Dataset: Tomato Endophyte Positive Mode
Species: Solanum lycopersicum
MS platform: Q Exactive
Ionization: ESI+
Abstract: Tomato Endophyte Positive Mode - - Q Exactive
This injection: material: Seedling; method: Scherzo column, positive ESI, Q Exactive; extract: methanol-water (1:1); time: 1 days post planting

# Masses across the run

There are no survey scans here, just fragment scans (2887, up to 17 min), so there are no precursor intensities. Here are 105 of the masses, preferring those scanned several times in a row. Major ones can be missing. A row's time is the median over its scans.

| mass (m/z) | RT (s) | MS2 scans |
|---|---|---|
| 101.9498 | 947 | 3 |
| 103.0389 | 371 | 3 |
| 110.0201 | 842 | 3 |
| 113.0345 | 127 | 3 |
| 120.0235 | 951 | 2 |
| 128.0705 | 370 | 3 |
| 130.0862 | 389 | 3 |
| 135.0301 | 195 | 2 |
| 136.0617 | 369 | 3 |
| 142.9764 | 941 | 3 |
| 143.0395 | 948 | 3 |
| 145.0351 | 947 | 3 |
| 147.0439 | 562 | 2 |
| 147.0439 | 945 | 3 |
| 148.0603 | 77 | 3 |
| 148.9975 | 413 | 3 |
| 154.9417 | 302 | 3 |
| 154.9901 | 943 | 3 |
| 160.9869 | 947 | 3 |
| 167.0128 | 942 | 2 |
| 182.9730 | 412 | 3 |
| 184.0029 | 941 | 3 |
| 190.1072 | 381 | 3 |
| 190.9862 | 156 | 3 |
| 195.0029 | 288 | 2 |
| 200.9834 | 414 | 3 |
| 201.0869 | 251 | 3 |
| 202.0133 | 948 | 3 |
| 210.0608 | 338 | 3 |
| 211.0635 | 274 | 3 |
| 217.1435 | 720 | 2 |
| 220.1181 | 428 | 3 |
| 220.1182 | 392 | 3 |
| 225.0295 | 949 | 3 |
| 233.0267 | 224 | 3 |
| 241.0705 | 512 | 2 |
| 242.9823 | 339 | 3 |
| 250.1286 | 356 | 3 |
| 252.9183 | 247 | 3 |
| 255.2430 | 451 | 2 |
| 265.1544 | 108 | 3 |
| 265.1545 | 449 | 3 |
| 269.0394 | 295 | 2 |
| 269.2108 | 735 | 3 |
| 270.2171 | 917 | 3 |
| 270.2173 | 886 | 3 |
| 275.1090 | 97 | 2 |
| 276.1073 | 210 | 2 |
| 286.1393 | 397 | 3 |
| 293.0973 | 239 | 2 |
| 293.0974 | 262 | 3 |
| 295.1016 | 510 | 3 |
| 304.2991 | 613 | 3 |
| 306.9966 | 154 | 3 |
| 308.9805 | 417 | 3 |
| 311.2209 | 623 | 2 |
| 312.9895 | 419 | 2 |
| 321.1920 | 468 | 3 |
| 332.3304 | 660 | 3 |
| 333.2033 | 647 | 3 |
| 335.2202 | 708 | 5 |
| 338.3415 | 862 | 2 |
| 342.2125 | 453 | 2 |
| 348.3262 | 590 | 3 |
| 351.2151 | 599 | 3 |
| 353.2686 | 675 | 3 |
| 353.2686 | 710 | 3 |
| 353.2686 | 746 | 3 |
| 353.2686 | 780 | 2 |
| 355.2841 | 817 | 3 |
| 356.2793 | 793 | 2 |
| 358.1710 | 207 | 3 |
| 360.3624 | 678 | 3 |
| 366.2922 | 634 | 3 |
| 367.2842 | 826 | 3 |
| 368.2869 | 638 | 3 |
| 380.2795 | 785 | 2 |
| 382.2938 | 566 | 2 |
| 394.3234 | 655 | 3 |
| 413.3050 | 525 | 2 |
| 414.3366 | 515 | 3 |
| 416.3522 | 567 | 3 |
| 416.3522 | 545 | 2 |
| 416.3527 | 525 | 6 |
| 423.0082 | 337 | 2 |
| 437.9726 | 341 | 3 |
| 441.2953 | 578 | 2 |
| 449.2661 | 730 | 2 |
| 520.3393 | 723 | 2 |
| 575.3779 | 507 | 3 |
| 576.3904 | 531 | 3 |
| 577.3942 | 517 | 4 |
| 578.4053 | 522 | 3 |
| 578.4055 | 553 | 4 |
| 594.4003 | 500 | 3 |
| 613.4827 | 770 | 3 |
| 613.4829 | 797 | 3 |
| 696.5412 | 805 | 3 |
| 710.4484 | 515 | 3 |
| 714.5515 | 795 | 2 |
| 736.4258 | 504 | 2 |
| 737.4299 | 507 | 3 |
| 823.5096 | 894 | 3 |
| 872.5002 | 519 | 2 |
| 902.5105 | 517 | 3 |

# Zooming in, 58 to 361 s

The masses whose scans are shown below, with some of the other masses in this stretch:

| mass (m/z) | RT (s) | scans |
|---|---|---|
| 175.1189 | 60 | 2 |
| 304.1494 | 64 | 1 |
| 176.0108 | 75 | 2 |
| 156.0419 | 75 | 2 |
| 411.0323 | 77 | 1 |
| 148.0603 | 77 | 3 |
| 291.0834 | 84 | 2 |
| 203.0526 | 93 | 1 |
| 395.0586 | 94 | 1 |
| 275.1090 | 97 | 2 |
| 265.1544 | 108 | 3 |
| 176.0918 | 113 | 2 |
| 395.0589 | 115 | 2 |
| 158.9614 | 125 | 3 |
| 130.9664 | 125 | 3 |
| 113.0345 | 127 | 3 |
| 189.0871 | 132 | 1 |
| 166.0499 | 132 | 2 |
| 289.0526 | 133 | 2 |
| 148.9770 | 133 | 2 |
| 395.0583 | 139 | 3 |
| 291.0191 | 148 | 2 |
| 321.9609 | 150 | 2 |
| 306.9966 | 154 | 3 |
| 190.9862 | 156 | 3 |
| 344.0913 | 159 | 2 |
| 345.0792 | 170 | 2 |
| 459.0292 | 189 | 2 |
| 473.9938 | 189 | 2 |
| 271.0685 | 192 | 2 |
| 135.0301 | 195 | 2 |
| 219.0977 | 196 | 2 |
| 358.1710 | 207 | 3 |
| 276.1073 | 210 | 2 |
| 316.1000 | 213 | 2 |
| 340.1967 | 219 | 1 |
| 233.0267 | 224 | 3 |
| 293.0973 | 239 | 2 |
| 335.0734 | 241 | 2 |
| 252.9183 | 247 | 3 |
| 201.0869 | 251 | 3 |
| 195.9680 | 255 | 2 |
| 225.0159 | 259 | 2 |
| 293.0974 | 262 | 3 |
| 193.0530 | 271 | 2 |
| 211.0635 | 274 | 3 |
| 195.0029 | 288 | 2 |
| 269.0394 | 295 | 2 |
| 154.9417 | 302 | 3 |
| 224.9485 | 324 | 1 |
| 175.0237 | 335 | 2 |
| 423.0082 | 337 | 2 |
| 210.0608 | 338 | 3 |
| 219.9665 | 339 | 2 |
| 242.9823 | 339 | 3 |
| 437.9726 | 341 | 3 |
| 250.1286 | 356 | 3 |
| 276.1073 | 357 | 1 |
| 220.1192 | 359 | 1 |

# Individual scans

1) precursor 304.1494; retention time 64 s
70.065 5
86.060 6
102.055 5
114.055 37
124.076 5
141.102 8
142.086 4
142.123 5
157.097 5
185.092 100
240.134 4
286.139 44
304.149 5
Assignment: Neutral losses: H2O to 286.139. [M+H]+ of C12H21N3O6, probably Nicotianamine, NC(CCNC(CCN1CCC1C(=O)O)C(=O)O)C(=O)O. Likely class: Carboxylic acids and derivatives.
Chance of each structure for C12H21N3O6 [M+H]+:
- Nicotianamine, NC(CCNC(CCN1CCC1C(=O)O)C(=O)O)C(=O)O: 75%
- other: 25%

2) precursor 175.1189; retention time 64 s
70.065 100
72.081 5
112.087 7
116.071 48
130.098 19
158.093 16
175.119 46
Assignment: Neutral losses: NH3 to 158.093, CH3NO to 130.098. [M+H]+ of C6H14N4O2, probably Arginine, NC(N)=NCCCC(N)C(=O)O.
Chance of each structure for C6H14N4O2 [M+H]+:
- Arginine, NC(N)=NCCCC(N)C(=O)O: 84%
- other: 16%

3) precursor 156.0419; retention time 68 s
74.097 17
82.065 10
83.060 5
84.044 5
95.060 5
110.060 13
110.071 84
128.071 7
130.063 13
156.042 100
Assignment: Low-mass fragments fit 84.044 C4H6NO+.

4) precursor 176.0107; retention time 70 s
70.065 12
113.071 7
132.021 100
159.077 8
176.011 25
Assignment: Neutral losses: CO2 to 132.021. Tentative composition C7H7KNO2+. This ion alone may not settle the call.

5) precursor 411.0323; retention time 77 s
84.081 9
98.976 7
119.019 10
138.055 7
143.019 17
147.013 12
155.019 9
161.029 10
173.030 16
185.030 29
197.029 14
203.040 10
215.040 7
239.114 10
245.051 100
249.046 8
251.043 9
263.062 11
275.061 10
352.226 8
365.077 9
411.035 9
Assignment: Low-mass fragments fit 138.055 C7H8NO2+, 84.081 C5H10N+.

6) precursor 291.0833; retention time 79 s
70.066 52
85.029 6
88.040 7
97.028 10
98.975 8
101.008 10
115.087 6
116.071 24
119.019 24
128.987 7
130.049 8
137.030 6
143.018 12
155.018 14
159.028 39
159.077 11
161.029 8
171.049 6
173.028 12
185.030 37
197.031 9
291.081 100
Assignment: Low-mass fragments fit 130.049 C5H8NO3+, 116.071 C5H10NO2+, 97.028 C5H5O2+, 88.040 C3H6NO2+, 70.066 C4H8N+. Commonly read as 70.066 (proline immonium), though other structures fit.

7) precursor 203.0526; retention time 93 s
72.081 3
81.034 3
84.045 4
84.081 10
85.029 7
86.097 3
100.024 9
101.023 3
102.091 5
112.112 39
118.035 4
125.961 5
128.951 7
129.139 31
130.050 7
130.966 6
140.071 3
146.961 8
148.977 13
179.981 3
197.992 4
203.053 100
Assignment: Low-mass fragments fit 130.050 C5H8NO3+, 84.045 C4H6NO+.

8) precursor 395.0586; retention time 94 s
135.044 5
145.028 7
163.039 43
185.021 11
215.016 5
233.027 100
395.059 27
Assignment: [M+Na]+ of C15H16O11; best candidate, uncertain: 2-O-caffeoylglucaric acid, O=C(C=Cc1ccc(O)c(O)c1)OC(C(=O)O)C(O)C(O)C(O)C(=O)O.
Chance of each structure for C15H16O11 [M+Na]+:
- 2-O-caffeoylglucaric acid, O=C(C=Cc1ccc(O)c(O)c1)OC(C(=O)O)C(O)C(O)C(O)C(=O)O: 60%
- O=C(C=Cc1ccc(O)c(O)c1)OC(=O)C(O)C(O)C(O)C(O)C(=O)O: 4%
- other: 36%

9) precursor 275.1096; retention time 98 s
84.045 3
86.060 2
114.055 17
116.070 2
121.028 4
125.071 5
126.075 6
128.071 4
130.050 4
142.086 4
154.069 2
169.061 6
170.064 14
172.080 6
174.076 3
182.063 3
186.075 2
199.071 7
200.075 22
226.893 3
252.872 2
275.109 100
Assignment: Tentative composition C10H20NaO7+. This ion alone may not settle the call.

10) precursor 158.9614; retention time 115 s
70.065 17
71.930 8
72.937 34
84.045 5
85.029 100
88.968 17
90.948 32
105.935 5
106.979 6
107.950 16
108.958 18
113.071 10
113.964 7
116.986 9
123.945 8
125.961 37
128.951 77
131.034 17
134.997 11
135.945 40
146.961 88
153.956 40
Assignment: Reads as salt cluster ion.

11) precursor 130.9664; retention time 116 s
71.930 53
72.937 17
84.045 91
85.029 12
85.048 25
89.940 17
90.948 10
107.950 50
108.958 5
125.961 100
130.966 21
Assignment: Reads as iron adduct ion (FeC2H5NO2+).

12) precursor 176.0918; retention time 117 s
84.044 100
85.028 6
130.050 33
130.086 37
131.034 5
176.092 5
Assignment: Neutral losses: CH2O2 to 130.086, C2H6O to 130.050. [M+H]+ of C7H13NO4, probably Poly(gamma-ethyl L-glutamate), CCOC(=O)CCC(N)C(=O)O. Likely class: Carboxylic acids and derivatives.
Chance of each structure for C7H13NO4 [M+H]+:
- Poly(gamma-ethyl L-glutamate), CCOC(=O)CCC(N)C(=O)O: 77%
- other: 23%

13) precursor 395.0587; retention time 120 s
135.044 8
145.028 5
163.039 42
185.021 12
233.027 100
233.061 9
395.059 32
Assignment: [M+Na]+ of C15H16O11; best candidate, uncertain: 2-O-caffeoylglucaric acid, O=C(C=Cc1ccc(O)c(O)c1)OC(C(=O)O)C(O)C(O)C(O)C(=O)O.
Chance of each structure for C15H16O11 [M+Na]+:
- 2-O-caffeoylglucaric acid, O=C(C=Cc1ccc(O)c(O)c1)OC(C(=O)O)C(O)C(O)C(O)C(=O)O: 60%
- O=C(C=Cc1ccc(O)c(O)c1)OC(=O)C(O)C(O)C(O)C(O)C(=O)O: 4%
- other: 36%

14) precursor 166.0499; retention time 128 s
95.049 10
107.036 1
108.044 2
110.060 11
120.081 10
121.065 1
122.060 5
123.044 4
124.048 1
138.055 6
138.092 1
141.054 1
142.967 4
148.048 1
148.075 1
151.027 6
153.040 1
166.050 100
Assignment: Neutral losses: CO to 138.055, HNCO to 123.044, CO2 to 122.060. Likely formula C8H7NO3 ([M+H]+, ion C8H8NO3+).
Chance of each structure for C8H7NO3 [M+H]+:
- Coixol, COc1ccc2nc(O)oc2c1: 46%
- 5-methoxy-3H-1,3-benzoxazol-2-one, COc1ccc2oc(=O)[nH]c2c1: 11%
- other: 43%

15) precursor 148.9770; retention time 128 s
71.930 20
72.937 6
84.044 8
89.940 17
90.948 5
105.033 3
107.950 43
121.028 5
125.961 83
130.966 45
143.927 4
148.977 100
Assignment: Reads as iron adduct ion (FeC2H7NO3+).

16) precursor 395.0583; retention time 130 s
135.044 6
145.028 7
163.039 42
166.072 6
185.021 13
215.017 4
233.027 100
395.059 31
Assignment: [M+Na]+ of C15H16O11; best candidate, uncertain: 2-O-caffeoylglucaric acid, O=C(C=Cc1ccc(O)c(O)c1)OC(C(=O)O)C(O)C(O)C(O)C(=O)O.
Chance of each structure for C15H16O11 [M+Na]+:
- 2-O-caffeoylglucaric acid, O=C(C=Cc1ccc(O)c(O)c1)OC(C(=O)O)C(O)C(O)C(O)C(=O)O: 60%
- O=C(C=Cc1ccc(O)c(O)c1)OC(=O)C(O)C(O)C(O)C(O)C(=O)O: 4%
- other: 36%

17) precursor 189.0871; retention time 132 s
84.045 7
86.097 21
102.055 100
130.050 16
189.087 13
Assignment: Likely formula C7H12N2O4 ([M+H]+, ion C7H13N2O4+).

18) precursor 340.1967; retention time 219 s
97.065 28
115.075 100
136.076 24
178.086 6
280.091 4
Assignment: Low-mass fragments fit 136.076 C8H10NO+, 115.075 C6H11O2+, 97.065 C6H9O+. Commonly read as 136.076 (tyrosine immonium), though other structures fit. Tentative formulas, best first: C14H30NO8+, score 0.71.

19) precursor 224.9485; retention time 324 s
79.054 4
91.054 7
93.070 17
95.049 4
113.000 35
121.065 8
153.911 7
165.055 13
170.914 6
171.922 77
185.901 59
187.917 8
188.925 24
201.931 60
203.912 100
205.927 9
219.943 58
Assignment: Reads as inorganic or metal-containing ion.

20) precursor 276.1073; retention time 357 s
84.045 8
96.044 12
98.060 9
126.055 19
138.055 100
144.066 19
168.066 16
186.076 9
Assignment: Neutral losses: C5H8O4 to 144.066, C6H12O6 to 96.044. Likely N-Acetylmuramic Acid, CC(=O)NC1C(O)OC(CO)C(O)C1OC(C)C(=O)O or a close isomer (C11H19NO8, [M+H-H2O]+).
Chance of each structure:
- N-Acetylmuramic Acid, CC(=O)NC1C(O)OC(CO)C(O)C1OC(C)C(=O)O as [M+H-H2O]+: 39%
- CC(O)=NC1C2OCC(O2)C(O)C1OC(C)C(=O)O as [M+H]+: 13%
- other: 48%

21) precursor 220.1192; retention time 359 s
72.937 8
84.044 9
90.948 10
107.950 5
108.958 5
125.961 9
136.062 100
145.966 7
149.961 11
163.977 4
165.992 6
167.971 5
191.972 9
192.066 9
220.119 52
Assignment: Likely Zeatin, CC(=CCNc1nc[nH]c2ncnc1-2)CO or a close isomer (C10H13N5O, [M+H]+).
Chance of each structure for C10H13N5O [M+H]+:
- Zeatin, CC(=CCNc1nc[nH]c2ncnc1-2)CO: 36%
- CC(C)CC(=O)Nc1ncnc2[nH]cnc12 (in silico): 5%
- CC(=O)CC(C)n1cnc2c(N)ncnc21 (in silico): 4%
- other: 55%

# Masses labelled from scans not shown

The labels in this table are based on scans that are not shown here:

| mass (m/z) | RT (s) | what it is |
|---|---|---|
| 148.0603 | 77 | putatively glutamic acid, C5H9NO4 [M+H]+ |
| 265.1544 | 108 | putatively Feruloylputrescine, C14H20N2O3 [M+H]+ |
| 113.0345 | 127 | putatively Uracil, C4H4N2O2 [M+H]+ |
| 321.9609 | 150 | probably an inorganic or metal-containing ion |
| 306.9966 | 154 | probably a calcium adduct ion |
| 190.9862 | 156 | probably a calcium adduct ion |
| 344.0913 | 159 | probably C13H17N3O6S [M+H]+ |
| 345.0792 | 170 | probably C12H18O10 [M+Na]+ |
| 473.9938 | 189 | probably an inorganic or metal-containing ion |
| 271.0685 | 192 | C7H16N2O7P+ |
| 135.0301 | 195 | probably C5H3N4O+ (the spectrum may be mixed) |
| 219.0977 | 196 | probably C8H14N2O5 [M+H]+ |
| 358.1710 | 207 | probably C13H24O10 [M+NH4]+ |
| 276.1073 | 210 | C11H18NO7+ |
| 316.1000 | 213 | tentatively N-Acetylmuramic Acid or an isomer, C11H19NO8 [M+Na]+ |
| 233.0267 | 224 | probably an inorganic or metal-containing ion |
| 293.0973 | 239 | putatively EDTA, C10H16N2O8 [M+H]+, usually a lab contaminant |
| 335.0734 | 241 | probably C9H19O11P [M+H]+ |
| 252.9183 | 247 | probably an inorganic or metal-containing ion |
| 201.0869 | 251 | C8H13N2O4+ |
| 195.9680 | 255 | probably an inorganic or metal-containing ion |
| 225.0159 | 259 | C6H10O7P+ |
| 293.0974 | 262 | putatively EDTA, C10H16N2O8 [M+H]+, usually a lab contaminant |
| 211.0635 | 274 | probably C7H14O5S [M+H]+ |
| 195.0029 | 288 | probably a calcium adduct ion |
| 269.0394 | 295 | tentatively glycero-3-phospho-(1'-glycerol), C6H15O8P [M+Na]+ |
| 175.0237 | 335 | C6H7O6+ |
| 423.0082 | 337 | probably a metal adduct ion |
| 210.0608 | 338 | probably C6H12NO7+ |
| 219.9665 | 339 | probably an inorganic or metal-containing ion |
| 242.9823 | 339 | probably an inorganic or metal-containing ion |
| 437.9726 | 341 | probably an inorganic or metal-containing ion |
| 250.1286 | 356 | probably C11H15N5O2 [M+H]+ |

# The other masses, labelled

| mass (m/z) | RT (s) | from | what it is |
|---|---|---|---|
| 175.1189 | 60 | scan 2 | likely Arginine, C6H14N4O2 [M+H]+ |
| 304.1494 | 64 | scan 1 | likely Nicotianamine, C12H21N3O6 [M+H]+ |
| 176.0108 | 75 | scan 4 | tentatively C7H7KNO2+ |
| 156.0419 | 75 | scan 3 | no label |
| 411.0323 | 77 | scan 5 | no label |
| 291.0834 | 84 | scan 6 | no label |
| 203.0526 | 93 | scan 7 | no label |
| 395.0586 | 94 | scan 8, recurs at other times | tentatively 2-O-caffeoylglucaric acid, C15H16O11 [M+Na]+ (perhaps background, or a peak's tail) |
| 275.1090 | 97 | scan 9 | tentatively C10H20NaO7+ |
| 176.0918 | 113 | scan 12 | likely Poly(gamma-ethyl L-glutamate), C7H13NO4 [M+H]+ |
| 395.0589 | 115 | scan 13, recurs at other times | tentatively 2-O-caffeoylglucaric acid, C15H16O11 [M+Na]+ (perhaps background, or a peak's tail) |
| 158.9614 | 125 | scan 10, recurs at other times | probably a salt cluster ion (perhaps background, or a peak's tail) |
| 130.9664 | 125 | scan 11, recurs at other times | probably an iron adduct ion (perhaps background, or a peak's tail) |
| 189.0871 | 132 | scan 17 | probably C7H12N2O4 [M+H]+ |
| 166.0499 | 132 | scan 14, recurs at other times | probably C8H7NO3 [M+H]+ (perhaps background, or a peak's tail) |
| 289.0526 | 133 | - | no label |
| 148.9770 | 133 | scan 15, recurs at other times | probably an iron adduct ion (perhaps background, or a peak's tail) |
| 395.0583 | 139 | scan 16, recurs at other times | tentatively 2-O-caffeoylglucaric acid, C15H16O11 [M+Na]+ (perhaps background, or a peak's tail) |
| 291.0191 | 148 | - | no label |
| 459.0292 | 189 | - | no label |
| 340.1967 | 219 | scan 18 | no label |
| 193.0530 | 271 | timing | probably [M+H-H2O]+ of the molecule that gives 211.0635 (C7H14O5S) |
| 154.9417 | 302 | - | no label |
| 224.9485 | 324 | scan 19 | probably an inorganic or metal-containing ion |
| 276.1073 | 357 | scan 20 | likely N-Acetylmuramic Acid or an isomer, C11H19NO8 [M+H-H2O]+ |
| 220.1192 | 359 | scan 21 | likely Zeatin or an isomer, C10H13N5O [M+H]+ |

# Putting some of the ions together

- At 274 s, 2 masses probably come from one molecule, C7H14O5S: 211.0635 [M+H]+ and 193.0530 [M+H-H2O]+.